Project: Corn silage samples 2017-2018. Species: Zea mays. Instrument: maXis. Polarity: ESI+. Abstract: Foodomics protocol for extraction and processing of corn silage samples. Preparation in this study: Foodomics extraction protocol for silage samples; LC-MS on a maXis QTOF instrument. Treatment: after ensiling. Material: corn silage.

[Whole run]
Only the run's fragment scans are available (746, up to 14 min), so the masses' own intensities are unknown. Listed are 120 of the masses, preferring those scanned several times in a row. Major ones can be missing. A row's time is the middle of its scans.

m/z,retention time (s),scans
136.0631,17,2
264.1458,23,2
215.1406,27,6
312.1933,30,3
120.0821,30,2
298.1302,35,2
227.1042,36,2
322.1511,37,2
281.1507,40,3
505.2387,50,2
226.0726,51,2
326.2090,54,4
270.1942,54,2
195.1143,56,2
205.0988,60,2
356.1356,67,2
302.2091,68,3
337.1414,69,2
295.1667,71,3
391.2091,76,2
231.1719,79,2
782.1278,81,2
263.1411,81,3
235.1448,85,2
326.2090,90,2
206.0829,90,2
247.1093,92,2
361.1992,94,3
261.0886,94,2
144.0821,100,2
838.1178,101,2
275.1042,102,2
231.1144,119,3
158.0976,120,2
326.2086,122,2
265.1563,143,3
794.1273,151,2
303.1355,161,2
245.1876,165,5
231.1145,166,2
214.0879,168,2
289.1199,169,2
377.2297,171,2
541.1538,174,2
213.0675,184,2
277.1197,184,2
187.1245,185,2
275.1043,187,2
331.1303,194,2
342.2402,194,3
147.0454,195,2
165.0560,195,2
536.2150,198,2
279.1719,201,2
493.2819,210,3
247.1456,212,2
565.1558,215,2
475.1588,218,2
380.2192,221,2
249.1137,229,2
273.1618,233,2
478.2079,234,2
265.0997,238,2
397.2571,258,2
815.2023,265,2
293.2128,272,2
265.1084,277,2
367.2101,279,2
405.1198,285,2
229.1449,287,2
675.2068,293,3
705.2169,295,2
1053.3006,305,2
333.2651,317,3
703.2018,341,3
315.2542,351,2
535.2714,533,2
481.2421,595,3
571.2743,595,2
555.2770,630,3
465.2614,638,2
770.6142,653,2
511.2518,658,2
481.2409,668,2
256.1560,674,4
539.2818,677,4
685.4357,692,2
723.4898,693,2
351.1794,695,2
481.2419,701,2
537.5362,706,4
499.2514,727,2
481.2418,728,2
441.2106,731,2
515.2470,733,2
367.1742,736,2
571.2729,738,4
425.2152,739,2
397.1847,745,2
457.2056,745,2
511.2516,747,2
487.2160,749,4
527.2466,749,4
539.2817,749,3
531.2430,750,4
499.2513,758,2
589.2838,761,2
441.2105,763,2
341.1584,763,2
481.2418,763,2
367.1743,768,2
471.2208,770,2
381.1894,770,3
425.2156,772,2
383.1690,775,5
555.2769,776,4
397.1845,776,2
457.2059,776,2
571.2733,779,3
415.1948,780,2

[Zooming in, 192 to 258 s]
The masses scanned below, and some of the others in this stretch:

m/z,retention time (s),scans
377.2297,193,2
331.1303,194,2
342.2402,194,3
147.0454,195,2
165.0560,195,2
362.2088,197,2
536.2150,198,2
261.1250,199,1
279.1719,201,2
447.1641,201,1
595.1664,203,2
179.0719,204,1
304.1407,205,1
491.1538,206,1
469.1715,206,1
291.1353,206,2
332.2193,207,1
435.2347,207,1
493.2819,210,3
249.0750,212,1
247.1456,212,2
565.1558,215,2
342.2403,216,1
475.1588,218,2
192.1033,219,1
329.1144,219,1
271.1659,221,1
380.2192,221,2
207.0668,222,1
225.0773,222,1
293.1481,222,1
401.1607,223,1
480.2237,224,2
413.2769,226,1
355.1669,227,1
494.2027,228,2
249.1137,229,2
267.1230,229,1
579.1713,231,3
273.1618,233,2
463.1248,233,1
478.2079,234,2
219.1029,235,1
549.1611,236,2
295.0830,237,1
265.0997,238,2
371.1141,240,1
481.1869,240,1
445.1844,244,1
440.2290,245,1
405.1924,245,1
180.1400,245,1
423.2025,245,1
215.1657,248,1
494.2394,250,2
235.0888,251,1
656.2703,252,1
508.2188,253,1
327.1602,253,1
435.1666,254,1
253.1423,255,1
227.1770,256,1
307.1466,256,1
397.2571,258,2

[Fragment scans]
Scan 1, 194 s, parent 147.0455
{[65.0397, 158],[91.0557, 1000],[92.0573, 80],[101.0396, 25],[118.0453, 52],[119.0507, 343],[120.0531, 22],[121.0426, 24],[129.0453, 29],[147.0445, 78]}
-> The ion is C9H7O2+.
Fragment ions: m/z 147.0445 precursor; m/z 119.0507 C8H7O+ (CO lost); m/z 91.0557 C7H7+ (C2O2 lost); m/z 65.0397 C5H5+ (C4H2O2 lost)

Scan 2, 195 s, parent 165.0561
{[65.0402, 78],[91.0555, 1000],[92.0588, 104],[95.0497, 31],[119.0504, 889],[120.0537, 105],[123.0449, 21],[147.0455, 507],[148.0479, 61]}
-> The ion is C9H9O3+.
Fragment ions: m/z 147.0455 C9H7O2+ (H2O lost); m/z 119.0504 C8H7O+ (CH2O2 lost); m/z 91.0555 C7H7+ (C2H2O3 lost); m/z 65.0402 C5H5+ (C4H4O3 lost)

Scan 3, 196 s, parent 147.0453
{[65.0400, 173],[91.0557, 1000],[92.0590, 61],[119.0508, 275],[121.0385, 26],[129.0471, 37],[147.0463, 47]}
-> The ion is C9H7O2+.
Fragment ions: m/z 147.0463 precursor; m/z 119.0508 C8H7O+ (CO lost); m/z 91.0557 C7H7+ (C2O2 lost); m/z 65.0400 C5H5+ (C4H2O2 lost)

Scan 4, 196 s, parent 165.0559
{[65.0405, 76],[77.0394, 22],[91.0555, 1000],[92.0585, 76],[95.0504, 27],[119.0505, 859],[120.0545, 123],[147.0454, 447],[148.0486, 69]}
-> The ion is C9H9O3+. Likely class: Cinnamic acids and derivatives.
Fragment ions: m/z 147.0454 C9H7O2+ (H2O lost); m/z 119.0505 C8H7O+ (CH2O2 lost); m/z 91.0555 C7H7+ (C2H2O3 lost); m/z 65.0405 C5H5+ (C4H4O3 lost)

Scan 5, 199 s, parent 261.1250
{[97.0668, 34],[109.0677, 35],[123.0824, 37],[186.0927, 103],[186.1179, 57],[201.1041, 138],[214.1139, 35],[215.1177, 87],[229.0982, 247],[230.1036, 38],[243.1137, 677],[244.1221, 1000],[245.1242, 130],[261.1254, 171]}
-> Likely formula C14H16N2O3 ([M+H]+, ion C14H17N2O3+).
Fragment ions: m/z 261.1254 precursor; m/z 243.1137 C14H15N2O2+ (H2O lost); m/z 229.0982 C13H13N2O2+ (CH4O lost); m/z 215.1177 C13H15N2O+ (CH2O2 lost); m/z 201.1041 C12H13N2O+ (C2H4O2 lost); m/z 186.0927 C12H12NO+ (C2H5NO2 lost)

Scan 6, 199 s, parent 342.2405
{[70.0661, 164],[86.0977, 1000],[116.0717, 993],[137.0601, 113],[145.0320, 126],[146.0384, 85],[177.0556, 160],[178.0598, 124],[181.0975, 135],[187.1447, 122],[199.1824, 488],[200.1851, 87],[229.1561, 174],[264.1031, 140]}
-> Likely formula C17H31N3O4 ([M+H]+, ion C17H32N3O4+).
Fragment ions: m/z 229.1561 C11H21N2O3+ (C6H11NO lost); m/z 199.1824 C11H23N2O+ (C6H9NO3 lost); m/z 187.1447 C9H19N2O2+ (C8H13NO2 lost); m/z 181.0975 C9H13N2O2+ (C8H19NO2 lost); m/z 177.0556 C10H9O3+; m/z 137.0601 C8H9O2+; m/z 116.0717 C5H10NO2+; m/z 86.0977 C5H12N+; m/z 70.0661 C4H8N+
Ranked candidates for C17H31N3O4 [M+H]+: Ile-Ile-Pro, CCC(C)C(N)C(=O)NC(C(=O)N1CCCC1C(=O)O)C(C)CC, p=0.06; Ile-Leu-Pro, CCC(C)C(N)C(=O)NC(CC(C)C)C(=O)N1CCCC1C(=O)O, p=0.04; other, p=0.90

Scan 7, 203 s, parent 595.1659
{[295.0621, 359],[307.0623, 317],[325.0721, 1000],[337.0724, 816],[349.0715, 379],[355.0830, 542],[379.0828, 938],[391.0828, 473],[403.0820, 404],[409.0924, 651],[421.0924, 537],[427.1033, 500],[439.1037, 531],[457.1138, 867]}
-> C27H30O15, seen as [M+H]+. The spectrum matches Vicenin 2, O=c1cc(-c2ccc(O)cc2)oc2c(C3OC(CO)C(O)C(O)C3O)c(O)c(C3OC(CO)C(O)C(O)C3O)c(O)c12 (MSI level 2). Could also be 5,7-dihydroxy-3-(4-hydroxyphenyl)-6,8-bis[3,4,5-trihydroxy-6-(hydroxymethyl)oxan-2-yl]chromen-4-one (O=c1c(-c2ccc(O)cc2)coc2c(C3OC(CO)C(O)C(O)C3O)c(O)c(C3OC(CO)C(O)C(O)C3O)c(O)c12).
Fragment ions: m/z 457.1138 C23H21O10+ (C4H10O5 lost); m/z 427.1033 C22H19O9+ (C5H12O6 lost); m/z 355.0830 C19H15O7+; m/z 337.0724 C19H13O6+; m/z 325.0721 C18H13O6+; m/z 307.0623 C18H11O5+; m/z 295.0621 C17H11O5+

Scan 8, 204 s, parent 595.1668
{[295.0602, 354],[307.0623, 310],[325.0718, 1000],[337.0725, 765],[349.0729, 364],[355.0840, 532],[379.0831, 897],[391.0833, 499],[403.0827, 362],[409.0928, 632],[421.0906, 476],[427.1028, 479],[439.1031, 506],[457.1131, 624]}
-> Neutral formula C27H30O15 ([M+H]+); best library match Vicenin 2, SMILES Oc1ccc(-c2cc(=O)c3c(O)c(C4OC(CO)C(O)C(O)C4O)c(O)c(C4OC(CO)C(O)C(O)C4O)c3o2)cc1. The isomer 5,7-dihydroxy-3-(4-hydroxyphenyl)-6,8-bis[3,4,5-trihydroxy-6-(hydroxymethyl)oxan-2-yl]chromen-4-one (O=c1c(-c2ccc(O)cc2)coc2c(C3OC(CO)C(O)C(O)C3O)c(O)c(C3OC(CO)C(O)C(O)C3O)c(O)c12) fits about as well.
Fragment ions: m/z 457.1131 C23H21O10+ (C4H10O5 lost); m/z 427.1028 C22H19O9+ (C5H12O6 lost); m/z 355.0840 C19H15O7+; m/z 337.0725 C19H13O6+; m/z 325.0718 C18H13O6+; m/z 307.0623 C18H11O5+; m/z 295.0602 C17H11O5+

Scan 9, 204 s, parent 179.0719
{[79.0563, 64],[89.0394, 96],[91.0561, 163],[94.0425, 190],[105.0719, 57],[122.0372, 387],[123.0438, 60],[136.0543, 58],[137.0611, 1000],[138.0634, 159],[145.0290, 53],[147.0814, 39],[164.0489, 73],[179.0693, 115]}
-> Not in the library, but it fragments like Cantharidin (CC12C(=O)OC(=O)C1(C)C1CCC2O1) offset by -18.0106 = -H2O. That gives C10H11O3+. Treat the relationship as a lead only.
Fragment ions: m/z 137.0611 C8H9O2+ (C2H2O lost); m/z 123.0438 C7H7O2+ (C3H4O lost); m/z 105.0719 C8H9+ (C2H2O3 lost); m/z 91.0561 C7H7+ (C3H4O3 lost)

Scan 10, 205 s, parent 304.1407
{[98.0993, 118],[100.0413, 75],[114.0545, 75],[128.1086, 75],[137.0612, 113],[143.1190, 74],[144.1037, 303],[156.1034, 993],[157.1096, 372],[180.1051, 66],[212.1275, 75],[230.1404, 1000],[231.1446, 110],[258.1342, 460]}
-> The ion is C13H22NO7+. Likely class: Carboxylic acids and derivatives.
Fragment ions: m/z 258.1342 C12H20NO5+ (CH2O2 lost); m/z 230.1404 C11H20NO4+ (C2H2O3 lost); m/z 180.1051 C10H14NO2+ (C3H8O5 lost); m/z 156.1034 C8H14NO2+ (C5H8O5 lost); m/z 144.1037 C7H14NO2+ (C6H8O5 lost); m/z 137.0612 C8H9O2+ (C5H13NO5 lost); m/z 128.1086 C7H14NO+ (C6H8O6 lost); m/z 114.0545 C5H8NO2+ (C8H14O5 lost); m/z 100.0413 C4H6NO2+

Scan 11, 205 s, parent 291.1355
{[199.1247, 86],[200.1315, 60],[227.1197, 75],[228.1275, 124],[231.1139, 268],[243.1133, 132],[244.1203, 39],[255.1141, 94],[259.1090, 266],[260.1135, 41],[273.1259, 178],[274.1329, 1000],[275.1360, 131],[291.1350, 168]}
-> Likely formula C15H18N2O4 ([M+H]+, ion C15H19N2O4+).
Fragment ions: m/z 291.1350 precursor; m/z 273.1259 C15H17N2O3+ (H2O lost); m/z 259.1090 C14H15N2O3+ (CH4O lost); m/z 255.1141 C15H15N2O2+ (2 H2O lost); m/z 243.1133 C14H15N2O2+ (CH4O2 lost); m/z 231.1139 C13H15N2O2+ (C2H4O2 lost); m/z 227.1197 C14H15N2O+ (CH2O2 + H2O lost); m/z 199.1247 C13H15N2+ (C2H4O4 lost)
Ranked candidates for C15H18N2O4 [M+H]+: COc1ccc(-c2c(C)n([O-])c(C)c(C)[n+]2=O)cc1OC, p=0.45; other, p=0.55

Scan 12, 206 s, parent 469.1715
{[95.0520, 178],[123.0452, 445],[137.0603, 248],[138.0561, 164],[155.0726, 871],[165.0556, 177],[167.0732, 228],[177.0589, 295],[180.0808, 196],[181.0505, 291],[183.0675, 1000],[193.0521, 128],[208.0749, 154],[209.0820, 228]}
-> Likely formula C22H28O11 ([M+H]+, ion C22H29O11+).
Fragment ions: m/z 209.0820 C11H13O4+; m/z 193.0521 C10H9O4+; m/z 183.0675 C9H11O4+; m/z 181.0505 C9H9O4+; m/z 167.0732 C9H11O3+; m/z 165.0556 C9H9O3+; m/z 155.0726 C8H11O3+; m/z 137.0603 C8H9O2+; m/z 123.0452 C7H7O2+
Ranked candidates for C22H28O11 [M+H]+: COc1cc(C(=O)C(CO)Oc2c(OC)cc(C(O)C(O)CO)cc2OC)cc(OC)c1O (in silico), p=0.13; other, p=0.87

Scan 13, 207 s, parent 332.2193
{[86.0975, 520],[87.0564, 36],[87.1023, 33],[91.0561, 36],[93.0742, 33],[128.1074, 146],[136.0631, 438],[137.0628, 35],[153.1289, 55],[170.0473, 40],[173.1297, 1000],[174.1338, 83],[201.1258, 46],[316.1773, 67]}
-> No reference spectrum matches. Candidate ion formulas, none certain: C15H30N3O5+ 0.26. Low-mass fragments fit 86.0975 C5H12N+. Possible markers: 86.0975 (leucine or isoleucine immonium).

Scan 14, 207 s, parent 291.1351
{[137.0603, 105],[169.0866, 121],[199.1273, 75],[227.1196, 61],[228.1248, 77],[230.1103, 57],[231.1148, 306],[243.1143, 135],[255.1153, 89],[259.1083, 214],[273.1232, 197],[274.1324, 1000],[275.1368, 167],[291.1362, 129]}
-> Likely formula C15H18N2O4 ([M+H]+, ion C15H19N2O4+).
Fragment ions: m/z 291.1362 precursor; m/z 273.1232 C15H17N2O3+ (H2O lost); m/z 259.1083 C14H15N2O3+ (CH4O lost); m/z 255.1153 C15H15N2O2+ (2 H2O lost); m/z 243.1143 C14H15N2O2+ (CH4O2 lost); m/z 231.1148 C13H15N2O2+ (C2H4O2 lost); m/z 227.1196 C14H15N2O+ (CH2O2 + H2O lost); m/z 169.0866 C9H13O3+ (C6H6N2O lost); m/z 137.0603 C8H9O2+ (C7H10N2O2 lost)
Ranked candidates for C15H18N2O4 [M+H]+: COc1ccc(-c2c(C)n([O-])c(C)c(C)[n+]2=O)cc1OC, p=0.45; other, p=0.55

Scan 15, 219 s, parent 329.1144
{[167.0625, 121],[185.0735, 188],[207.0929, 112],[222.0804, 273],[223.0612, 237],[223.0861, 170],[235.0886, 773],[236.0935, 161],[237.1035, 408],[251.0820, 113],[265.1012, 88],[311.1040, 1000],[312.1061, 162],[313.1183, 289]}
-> Best formula C17H16N2O5 as [M+H]+; not identified further.
Fragment ions: m/z 311.1040 C17H15N2O4+ (H2O lost); m/z 265.1012 C16H13N2O2+ (CH2O2 + H2O lost); m/z 251.0820 C15H11N2O2+ (C2H6O3 lost); m/z 237.1035 C15H13N2O+ (C2H4O4 lost); m/z 235.0886 C15H11N2O+ (C2H6O4 lost); m/z 223.0612 C11H11O5+ (C6H6N2 lost); m/z 207.0929 C14H11N2+ (C3H6O5 lost); m/z 185.0735 C11H9N2O+ (C6H8O4 lost); m/z 167.0625 C11H7N2+ (C6H10O5 lost)

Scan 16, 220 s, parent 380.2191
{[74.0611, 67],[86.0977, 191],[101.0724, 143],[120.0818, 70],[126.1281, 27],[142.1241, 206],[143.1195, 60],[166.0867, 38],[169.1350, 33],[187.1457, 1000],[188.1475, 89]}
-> Likely formula C19H29N3O5 ([M+H]+, ion C19H30N3O5+).
Fragment ions: m/z 187.1457 C9H19N2O2+ (C10H11NO3 lost); m/z 143.1195 C7H15N2O+; m/z 142.1241 C8H16NO+; m/z 120.0818 C8H10N+; m/z 101.0724 C4H9N2O+; m/z 86.0977 C5H12N+; m/z 74.0611 C3H8NO+
Ranked candidates for C19H29N3O5 [M+H]+: Thr-Ile-Phe, CCC(C)C(NC(=O)C(N)C(C)O)C(=O)NC(Cc1ccccc1)C(=O)O, p=0.44; Thr-Leu-Phe, CC(C)CC(NC(=O)C(N)C(C)O)C(=O)NC(Cc1ccccc1)C(=O)O, p=0.07; other, p=0.49

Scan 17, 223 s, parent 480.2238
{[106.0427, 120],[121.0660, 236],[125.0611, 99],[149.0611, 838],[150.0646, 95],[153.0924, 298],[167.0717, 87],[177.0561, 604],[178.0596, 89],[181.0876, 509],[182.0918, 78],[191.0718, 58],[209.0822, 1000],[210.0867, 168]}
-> Likely formula C24H30O9 ([M+NH4]+, ion C24H34NO9+).
Fragment ions: m/z 209.0822 C11H13O4+; m/z 191.0718 C11H11O3+; m/z 181.0876 C10H13O3+; m/z 177.0561 C10H9O3+; m/z 167.0717 C9H11O3+; m/z 153.0924 C9H13O2+; m/z 149.0611 C9H9O2+; m/z 125.0611 C7H9O2+; m/z 121.0660 C8H9O+

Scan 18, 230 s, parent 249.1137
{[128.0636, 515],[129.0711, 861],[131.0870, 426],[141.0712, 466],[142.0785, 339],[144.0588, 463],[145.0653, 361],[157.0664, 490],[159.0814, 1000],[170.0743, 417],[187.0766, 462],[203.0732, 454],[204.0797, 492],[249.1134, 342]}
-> The ion is C14H17O4+.
Fragment ions: m/z 249.1134 precursor; m/z 203.0732 C12H11O3+ (C2H6O lost); m/z 187.0766 C12H11O2+ (C2H6O2 lost); m/z 159.0814 C11H11O+ (C3H6O3 lost); m/z 157.0664 C11H9O+ (C3H8O3 lost); m/z 145.0653 C10H9O+ (C4H8O3 lost); m/z 141.0712 C11H9+ (C3H8O4 lost); m/z 131.0870 C10H11+ (C4H6O4 lost); m/z 129.0711 C10H9+ (C4H8O4 lost)

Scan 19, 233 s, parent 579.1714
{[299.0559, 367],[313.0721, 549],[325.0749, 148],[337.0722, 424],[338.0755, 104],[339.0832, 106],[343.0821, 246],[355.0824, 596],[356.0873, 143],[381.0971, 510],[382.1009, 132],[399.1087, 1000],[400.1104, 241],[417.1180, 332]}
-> Likely formula C27H30O14 ([M+H]+, ion C27H31O14+). Likely class: Flavonoids.
Fragment ions: m/z 417.1180 C21H21O9+ (C6H10O5 lost); m/z 399.1087 C21H19O8+ (C6H12O6 lost); m/z 381.0971 C21H17O7+ (C6H14O7 lost); m/z 355.0824 C19H15O7+; m/z 343.0821 C18H15O7+; m/z 339.0832 C8H19O14+; m/z 337.0722 C19H13O6+; m/z 325.0749 C18H13O6+; m/z 313.0721 C17H13O6+; m/z 299.0559 C16H11O6+

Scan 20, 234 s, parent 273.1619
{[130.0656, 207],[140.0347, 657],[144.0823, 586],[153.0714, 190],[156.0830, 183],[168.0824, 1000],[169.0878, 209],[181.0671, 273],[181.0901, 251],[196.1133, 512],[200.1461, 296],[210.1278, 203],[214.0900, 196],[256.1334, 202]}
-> Likely formula C16H20N2O2 ([M+H]+, ion C16H21N2O2+).
Fragment ions: m/z 256.1334 C16H18NO2+ (NH3 lost); m/z 214.0900 C13H12NO2+ (C3H9N lost); m/z 210.1278 C15H16N+ (CH5NO2 lost); m/z 200.1461 C14H18N+ (C2H3NO2 lost); m/z 196.1133 C14H14N+ (C2H7NO2 lost); m/z 181.0671 C13H9O+; m/z 168.0824 C12H10N+ (C4H11NO2 lost); m/z 156.0830 C11H10N+ (C5H11NO2 lost); m/z 153.0714 C12H9+ (C4H12N2O2 lost); m/z 144.0823 C10H10N+ (C6H11NO2 lost); m/z 130.0656 C9H8N+ (C7H13NO2 lost)
Ranked candidates for C16H20N2O2 [M+H]+: CC(C)CC1NC(C(=O)O)Cc2c1[nH]c1ccccc21, p=0.24; CCCCC1NC(C(=O)O)Cc2c1[nH]c1ccccc21, p=0.06; CC(C)=CCc1[nH]c2ccccc2c1CC(N)C(=O)O, p=0.04; other, p=0.66

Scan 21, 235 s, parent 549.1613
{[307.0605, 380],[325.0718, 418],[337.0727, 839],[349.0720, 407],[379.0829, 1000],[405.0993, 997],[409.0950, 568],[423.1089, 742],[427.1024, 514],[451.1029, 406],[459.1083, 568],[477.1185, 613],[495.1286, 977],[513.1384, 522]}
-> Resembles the [M+H]+ spectrum of Isoschaftoside (O=c1cc(-c2ccc(O)cc2)oc2c(C3OC(CO)C(O)C(O)C3O)c(O)c(C3OCC(O)C(O)C3O)c(O)c12, m/z 565.1552); the precursor differs by -O. That gives C26H28O13 ([M+H]+). The link is tentative.
Fragment ions: m/z 495.1286 C26H23O10+ (3 H2O lost); m/z 477.1185 C26H21O9+; m/z 459.1083 C26H19O8+; m/z 451.1029 C24H19O9+; m/z 427.1024 C22H19O9+ (C4H10O4 lost); m/z 423.1089 C23H19O8+; m/z 405.0993 C23H17O7+; m/z 337.0727 C19H13O6+; m/z 325.0718 C18H13O6+; m/z 307.0605 C18H11O5+

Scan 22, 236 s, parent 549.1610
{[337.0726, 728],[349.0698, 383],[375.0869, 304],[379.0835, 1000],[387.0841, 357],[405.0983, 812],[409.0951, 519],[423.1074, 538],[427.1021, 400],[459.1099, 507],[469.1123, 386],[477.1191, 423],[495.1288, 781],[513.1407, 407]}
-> Likely formula C26H28O13 ([M+H]+, ion C26H29O13+). Likely class: Flavonoids.
Fragment ions: m/z 513.1407 C26H25O11+ (2 H2O lost); m/z 495.1288 C26H23O10+ (3 H2O lost); m/z 477.1191 C26H21O9+; m/z 459.1099 C26H19O8+; m/z 427.1021 C22H19O9+ (C4H10O4 lost); m/z 423.1074 C23H19O8+; m/z 405.0983 C23H17O7+; m/z 337.0726 C19H13O6+
Ranked candidates for C26H28O13 [M+H]+: CC1OC(c2c(O)c(C3OCC(O)C(O)C3O)c3oc(-c4ccc(O)cc4)cc(=O)c3c2O)C(O)C(O)C1O (in silico), p=0.08; CC1OC(c2c(O)c(C3OCC(O)C(O)C3O)c(O)c3c(=O)cc(-c4ccc(O)cc4)oc23)C(O)C(O)C1O (in silico), p=0.04; other, p=0.88

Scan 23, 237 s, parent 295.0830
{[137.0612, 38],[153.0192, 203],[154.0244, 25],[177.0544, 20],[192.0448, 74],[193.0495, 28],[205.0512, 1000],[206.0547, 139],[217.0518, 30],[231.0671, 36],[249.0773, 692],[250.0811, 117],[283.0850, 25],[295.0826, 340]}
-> Likely formula C14H14O7 ([M+H]+, ion C14H15O7+). Likely class: Benzopyrans.
Fragment ions: m/z 295.0826 precursor; m/z 249.0773 C13H13O5+ (CH2O2 lost); m/z 205.0512 C11H9O4+ (C3H6O3 lost); m/z 153.0192 C7H5O4+ (C7H10O3 lost)
Ranked candidates for C14H14O7 [M+H]+: O=C(O)C(O)CCCc1cc(=O)c2c(O)cc(O)cc2o1 (in silico), p=0.15; other, p=0.85

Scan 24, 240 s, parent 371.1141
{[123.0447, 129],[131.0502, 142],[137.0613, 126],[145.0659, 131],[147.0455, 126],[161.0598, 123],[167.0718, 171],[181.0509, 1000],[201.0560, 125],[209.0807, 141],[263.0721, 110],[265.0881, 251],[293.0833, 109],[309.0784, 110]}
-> The ion is C20H19O7+.
Fragment ions: m/z 309.0784 C18H13O5+ (C2H6O2 lost); m/z 293.0833 C18H13O4+ (C2H6O3 lost); m/z 265.0881 C17H13O3+ (C3H6O4 lost); m/z 263.0721 C17H11O3+ (C3H8O4 lost); m/z 209.0807 C11H13O4+ (C9H6O3 lost); m/z 201.0560 C12H9O3+ (C8H10O4 lost); m/z 181.0509 C9H9O4+ (C11H10O3 lost); m/z 167.0718 C9H11O3+; m/z 161.0598 C10H9O2+; m/z 147.0455 C9H7O2+; m/z 145.0659 C10H9O+; m/z 137.0613 C8H9O2+; m/z 131.0502 C9H7O+; m/z 123.0447 C7H7O2+

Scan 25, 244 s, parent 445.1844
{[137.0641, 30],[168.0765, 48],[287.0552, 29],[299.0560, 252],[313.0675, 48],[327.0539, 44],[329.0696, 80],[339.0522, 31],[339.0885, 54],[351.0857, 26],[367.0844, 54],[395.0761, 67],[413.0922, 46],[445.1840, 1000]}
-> Likely formula C22H30O8 ([M+Na]+, ion C22H30NaO8+). Another ion of the same compound would help confirm this.
Fragment ions: m/z 445.1840 precursor; m/z 329.0696 C15H14NaO7+ (C7H16O lost); m/z 299.0560 C14H12NaO6+ (C8H18O2 lost); m/z 287.0552 C13H12NaO6+ (C9H18O2 lost)

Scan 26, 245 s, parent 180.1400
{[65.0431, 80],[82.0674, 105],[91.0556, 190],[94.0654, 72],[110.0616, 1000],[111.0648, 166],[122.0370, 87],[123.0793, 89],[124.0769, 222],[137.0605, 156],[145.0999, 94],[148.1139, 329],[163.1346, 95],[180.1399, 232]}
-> The ion is C11H18NO+.
Fragment ions: m/z 180.1399 precursor; m/z 148.1139 C10H14N+ (CH4O lost); m/z 124.0769 C7H10NO+ (C4H8 lost); m/z 110.0616 C6H8NO+ (C5H10 lost); m/z 94.0654 C6H8N+ (C5H10O lost); m/z 91.0556 C7H7+ (C4H11NO lost); m/z 82.0674 C5H8N+ (C6H10O lost)

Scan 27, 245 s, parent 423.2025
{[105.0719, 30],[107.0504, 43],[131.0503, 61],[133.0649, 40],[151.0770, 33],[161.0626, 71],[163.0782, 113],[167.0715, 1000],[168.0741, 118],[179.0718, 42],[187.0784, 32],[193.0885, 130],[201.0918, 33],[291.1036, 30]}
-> Comes out with scan 25, and together they fit one molecule, C22H30O8, as [M+Na]+ there and [M+H]+ here. Tentatively 5,5'-Dimethoxysecoisolariciresinol, COc1cc(CC(CO)C(CO)Cc2cc(OC)c(O)c(OC)c2)cc(OC)c1O (C22H30O8, [M+H]+).
Fragment ions: m/z 193.0885 C11H13O3+; m/z 179.0718 C10H11O3+; m/z 167.0715 C9H11O3+; m/z 163.0782 C10H11O2+; m/z 161.0626 C10H9O2+; m/z 131.0503 C9H7O+; m/z 107.0504 C7H7O+
Ranked candidates for C22H30O8 [M+H]+: 5,5'-Dimethoxysecoisolariciresinol, COc1cc(CC(CO)C(CO)Cc2cc(OC)c(O)c(OC)c2)cc(OC)c1O, p=0.53; COc1cc(CC(O)C(O)CC(O)CCc2cc(OC)c(O)c(OC)c2)ccc1O, p=0.04; other, p=0.43

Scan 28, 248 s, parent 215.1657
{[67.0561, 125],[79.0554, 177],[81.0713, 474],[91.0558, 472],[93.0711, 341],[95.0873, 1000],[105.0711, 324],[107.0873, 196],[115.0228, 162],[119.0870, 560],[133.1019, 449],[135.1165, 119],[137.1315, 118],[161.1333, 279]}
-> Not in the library, but it fragments like 3-Hydroxydecanoic acid (CCCCCCCC(O)CC(=O)O) offset by +26.0157 = +C2H2. Likely C12H22O3, observed as [M+H]+. The scaffold is a hypothesis.
Fragment ions: m/z 161.1333 C12H17+ (3 H2O lost); m/z 135.1165 C10H15+; m/z 133.1019 C10H13+; m/z 119.0870 C9H11+; m/z 107.0873 C8H11+; m/z 105.0711 C8H9+; m/z 95.0873 C7H11+ (C5H12O3 lost); m/z 93.0711 C7H9+; m/z 91.0558 C7H7+; m/z 81.0713 C6H9+ (C6H14O3 lost); m/z 79.0554 C6H7+; m/z 67.0561 C5H7+ (C7H16O3 lost)

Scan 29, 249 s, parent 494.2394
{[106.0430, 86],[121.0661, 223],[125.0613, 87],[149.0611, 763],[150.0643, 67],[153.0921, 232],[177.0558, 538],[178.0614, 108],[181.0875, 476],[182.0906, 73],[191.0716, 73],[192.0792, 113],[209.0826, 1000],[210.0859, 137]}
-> Likely formula C25H32O9 ([M+NH4]+, ion C25H36NO9+).
Fragment ions: m/z 209.0826 C11H13O4+; m/z 191.0716 C11H11O3+; m/z 181.0875 C10H13O3+; m/z 177.0558 C10H9O3+; m/z 153.0921 C9H13O2+; m/z 149.0611 C9H9O2+; m/z 125.0613 C7H9O2+; m/z 121.0661 C8H9O+
Ranked candidates for C25H32O9 [M+NH4]+: COc1cc(C(OC(C)=O)C(C)Oc2c(OC)cc(C=CCO)cc2OC)cc(OC)c1OC, p=0.12; other, p=0.88

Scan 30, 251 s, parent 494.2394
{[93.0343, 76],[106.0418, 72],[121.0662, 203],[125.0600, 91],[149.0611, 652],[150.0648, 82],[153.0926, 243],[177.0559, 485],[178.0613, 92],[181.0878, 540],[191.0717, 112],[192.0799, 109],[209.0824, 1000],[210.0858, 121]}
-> Likely formula C25H32O9 ([M+NH4]+, ion C25H36NO9+).
Fragment ions: m/z 209.0824 C11H13O4+; m/z 191.0717 C11H11O3+; m/z 181.0878 C10H13O3+; m/z 177.0559 C10H9O3+; m/z 153.0926 C9H13O2+; m/z 149.0611 C9H9O2+; m/z 125.0600 C7H9O2+; m/z 121.0662 C8H9O+; m/z 93.0343 C6H5O+
Ranked candidates for C25H32O9 [M+NH4]+: COc1cc(C(OC(C)=O)C(C)Oc2c(OC)cc(C=CCO)cc2OC)cc(OC)c1OC, p=0.12; other, p=0.88

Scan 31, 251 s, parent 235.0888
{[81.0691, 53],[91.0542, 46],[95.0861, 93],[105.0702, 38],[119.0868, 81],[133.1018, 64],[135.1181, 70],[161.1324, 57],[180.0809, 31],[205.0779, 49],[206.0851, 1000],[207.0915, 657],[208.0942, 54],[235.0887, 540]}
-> Likely formula C15H10N2O ([M+H]+, ion C15H11N2O+).
Fragment ions: m/z 235.0887 precursor; m/z 207.0915 C14H11N2+ (CO lost); m/z 205.0779 C14H9N2+ (CH2O lost); m/z 91.0542 C7H7+ (C8H4N2O lost)

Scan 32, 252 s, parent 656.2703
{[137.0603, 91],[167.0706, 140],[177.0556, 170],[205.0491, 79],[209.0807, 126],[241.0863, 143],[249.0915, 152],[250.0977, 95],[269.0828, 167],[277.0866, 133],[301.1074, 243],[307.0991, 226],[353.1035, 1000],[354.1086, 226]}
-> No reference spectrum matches. Candidate ion formulas, none certain: C27H47NO15P+ 0.09.

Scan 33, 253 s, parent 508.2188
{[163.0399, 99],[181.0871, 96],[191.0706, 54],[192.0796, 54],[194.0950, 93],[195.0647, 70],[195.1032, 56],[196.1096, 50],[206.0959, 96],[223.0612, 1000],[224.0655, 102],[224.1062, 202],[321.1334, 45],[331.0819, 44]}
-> Likely formula C25H30O10 ([M+NH4]+, ion C25H34NO10+).
Fragment ions: m/z 331.0819 C17H15O7+ (C8H19NO3 lost); m/z 321.1334 C17H21O6+ (C8H13NO4 lost); m/z 223.0612 C11H11O5+; m/z 195.1032 C11H15O3+; m/z 191.0706 C11H11O3+; m/z 181.0871 C10H13O3+; m/z 163.0399 C9H7O3+

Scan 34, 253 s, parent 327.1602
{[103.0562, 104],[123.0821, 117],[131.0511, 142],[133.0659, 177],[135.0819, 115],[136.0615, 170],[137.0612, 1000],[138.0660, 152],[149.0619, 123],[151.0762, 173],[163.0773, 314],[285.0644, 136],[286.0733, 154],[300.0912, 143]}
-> Likely formula C20H22O4 ([M+H]+, ion C20H23O4+).
Fragment ions: m/z 163.0773 C10H11O2+ (C10H12O2 lost); m/z 151.0762 C9H11O2+ (C11H12O2 lost); m/z 149.0619 C9H9O2+ (C11H14O2 lost); m/z 137.0612 C8H9O2+ (C12H14O2 lost); m/z 135.0819 C9H11O+ (C11H12O3 lost); m/z 133.0659 C9H9O+ (C11H14O3 lost); m/z 131.0511 C9H7O+ (C11H16O3 lost); m/z 123.0821 C8H11O+; m/z 103.0562 C8H7+
Ranked candidates: CC=Cc1cc(OC)c2c(c1)C(C)C(c1ccc(O)c(OC)c1)O2 as [M+H]+, p=0.08; Secoisolariciresinol, COc1cc(CC(CO)C(CO)Cc2ccc(O)c(OC)c2)ccc1O as [M+H-2H2O]+, p=0.08; other, p=0.84

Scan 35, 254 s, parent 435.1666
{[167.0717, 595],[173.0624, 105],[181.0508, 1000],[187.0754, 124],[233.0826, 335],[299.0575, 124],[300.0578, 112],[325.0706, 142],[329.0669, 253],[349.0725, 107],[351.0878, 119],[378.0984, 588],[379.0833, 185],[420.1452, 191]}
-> Likely formula C22H26O9 ([M+H]+, ion C22H27O9+).
Fragment ions: m/z 351.0878 C20H15O6+; m/z 233.0826 C13H13O4+; m/z 187.0754 C12H11O2+; m/z 181.0508 C9H9O4+; m/z 173.0624 C11H9O2+; m/z 167.0717 C9H11O3+
Ranked candidates for C22H26O9 [M+H]+: Ciwujiatone, COc1cc(C(=O)C2COC(c3cc(OC)c(O)c(OC)c3)C2CO)cc(OC)c1O, p=0.36; other, p=0.64

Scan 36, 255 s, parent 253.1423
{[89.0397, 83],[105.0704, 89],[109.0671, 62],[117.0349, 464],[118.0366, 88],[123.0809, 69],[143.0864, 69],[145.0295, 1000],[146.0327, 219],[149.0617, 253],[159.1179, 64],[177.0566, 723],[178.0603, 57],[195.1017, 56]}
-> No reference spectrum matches. No formula scored well. Low-mass fragments fit 89.0397 C7H5+.

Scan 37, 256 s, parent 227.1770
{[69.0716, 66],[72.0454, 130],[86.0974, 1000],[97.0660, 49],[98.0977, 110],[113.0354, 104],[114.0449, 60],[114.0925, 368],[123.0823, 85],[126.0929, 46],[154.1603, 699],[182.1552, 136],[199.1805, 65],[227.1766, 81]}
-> The ion is C12H23N2O2+. Likely class: Carboxylic acids and derivatives.
Fragment ions: m/z 227.1766 precursor; m/z 199.1805 C11H23N2O+ (CO lost); m/z 182.1552 C11H20NO+ (CH3NO lost); m/z 154.1603 C10H20N+ (C2H3NO2 lost); m/z 126.0929 C7H12NO+ (C5H11NO lost); m/z 123.0823 C8H11O+ (C4H12N2O lost); m/z 114.0925 C6H12NO+ (C6H11NO lost); m/z 113.0354 C4H5N2O2+ (C8H18 lost); m/z 98.0977 C6H12N+ (C6H11NO2 lost); m/z 97.0660 C6H9O+ (C6H14N2O lost); m/z 86.0974 C5H12N+ (C7H11NO2 lost); m/z 72.0454 C3H6NO+ (C9H17NO lost); m/z 69.0716 C5H9+ (C7H14N2O2 lost)

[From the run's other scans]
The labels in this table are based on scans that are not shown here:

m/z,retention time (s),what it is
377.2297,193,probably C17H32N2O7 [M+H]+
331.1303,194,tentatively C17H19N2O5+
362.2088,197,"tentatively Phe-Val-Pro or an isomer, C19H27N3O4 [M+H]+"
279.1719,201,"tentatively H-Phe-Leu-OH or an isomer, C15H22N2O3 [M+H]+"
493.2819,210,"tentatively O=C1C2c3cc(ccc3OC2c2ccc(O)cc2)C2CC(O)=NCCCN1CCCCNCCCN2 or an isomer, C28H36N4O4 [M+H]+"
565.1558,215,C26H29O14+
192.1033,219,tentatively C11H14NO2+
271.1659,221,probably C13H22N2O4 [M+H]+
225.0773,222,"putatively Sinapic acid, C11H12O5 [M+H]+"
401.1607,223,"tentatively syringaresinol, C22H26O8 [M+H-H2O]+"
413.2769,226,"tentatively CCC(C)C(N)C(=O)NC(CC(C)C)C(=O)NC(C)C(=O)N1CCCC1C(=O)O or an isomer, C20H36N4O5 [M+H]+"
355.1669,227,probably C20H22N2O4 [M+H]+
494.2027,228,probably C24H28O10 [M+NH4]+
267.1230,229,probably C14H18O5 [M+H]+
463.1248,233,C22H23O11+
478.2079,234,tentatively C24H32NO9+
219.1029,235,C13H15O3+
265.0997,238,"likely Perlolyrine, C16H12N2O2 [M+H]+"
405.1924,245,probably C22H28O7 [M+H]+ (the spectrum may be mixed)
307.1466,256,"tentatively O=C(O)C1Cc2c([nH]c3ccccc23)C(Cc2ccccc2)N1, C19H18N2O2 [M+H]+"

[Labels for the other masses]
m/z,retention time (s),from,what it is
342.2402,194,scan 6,probably C17H31N3O4 [M+H]+
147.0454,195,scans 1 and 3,C9H7O2+
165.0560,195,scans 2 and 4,C9H9O3+
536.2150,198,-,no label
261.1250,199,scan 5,probably C14H16N2O3 [M+H]+
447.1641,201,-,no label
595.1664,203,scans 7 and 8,"putatively Vicenin 2 or an isomer, C27H30O15 [M+H]+"
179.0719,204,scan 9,C10H11O3+
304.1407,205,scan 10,C13H22NO7+
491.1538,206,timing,probably [M+Na]+ of the molecule that gives 469.1715 (C22H28O11)
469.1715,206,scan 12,probably C22H28O11 [M+H]+
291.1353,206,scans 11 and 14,probably C15H18N2O4 [M+H]+
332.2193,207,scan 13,no label
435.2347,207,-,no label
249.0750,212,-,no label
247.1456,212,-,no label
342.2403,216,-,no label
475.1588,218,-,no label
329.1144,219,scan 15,probably C17H16N2O5 [M+H]+
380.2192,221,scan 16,probably C19H29N3O5 [M+H]+
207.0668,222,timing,probably [M+H-H2O]+ of the molecule that gives 225.0773 (putatively Sinapic acid)
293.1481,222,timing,probably [M+Na]+ of the molecule that gives 271.1659 (C13H22N2O4)
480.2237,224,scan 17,probably C24H30O9 [M+NH4]+
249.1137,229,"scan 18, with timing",probably [M+H-H2O]+ of the molecule that gives 267.1230 (C14H18O5)
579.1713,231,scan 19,probably C27H30O14 [M+H]+
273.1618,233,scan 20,probably C16H20N2O2 [M+H]+
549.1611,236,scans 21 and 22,probably C26H28O13 [M+H]+
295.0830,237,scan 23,probably C14H14O7 [M+H]+
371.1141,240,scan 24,C20H19O7+
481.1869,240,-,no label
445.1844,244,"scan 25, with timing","probably [M+Na]+ of the molecule that gives 423.2025 (tentatively 5,5'-Dimethoxysecoisolariciresinol)"
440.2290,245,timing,"probably [M+NH4]+ of the molecule that gives 423.2025 (tentatively 5,5'-Dimethoxysecoisolariciresinol)"
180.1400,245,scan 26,C11H18NO+
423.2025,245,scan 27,"tentatively 5,5'-Dimethoxysecoisolariciresinol, C22H30O8 [M+H]+"
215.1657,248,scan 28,probably C12H22O3 [M+H]+
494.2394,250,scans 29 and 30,probably C25H32O9 [M+NH4]+
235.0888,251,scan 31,probably C15H10N2O [M+H]+
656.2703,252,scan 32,no label
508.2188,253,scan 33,probably C25H30O10 [M+NH4]+
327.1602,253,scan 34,probably C20H22O4 [M+H]+
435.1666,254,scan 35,probably C22H26O9 [M+H]+
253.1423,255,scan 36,no label
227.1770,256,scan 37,C12H23N2O2+
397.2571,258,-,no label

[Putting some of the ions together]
- At 206 s, 2 masses probably come from one molecule, C22H28O11: 469.1715 [M+H]+ and 491.1538 [M+Na]+.
- At 221 s, 2 masses probably come from one molecule, C13H22N2O4: 271.1659 [M+H]+ and 293.1481 [M+Na]+.
- At 222 s, 2 masses probably come from one molecule, putatively Sinapic acid (C11H12O5): 225.0773 [M+H]+ and 207.0668 [M+H-H2O]+.
- At 229 s, 2 masses probably come from one molecule, C14H18O5: 267.1230 [M+H]+ and 249.1137 [M+H-H2O]+.
- At 245 s, 3 masses probably come from one molecule, tentatively 5,5'-Dimethoxysecoisolariciresinol (C22H30O8): 423.2025 [M+H]+, 445.1844 [M+Na]+ and 440.2290 [M+NH4]+.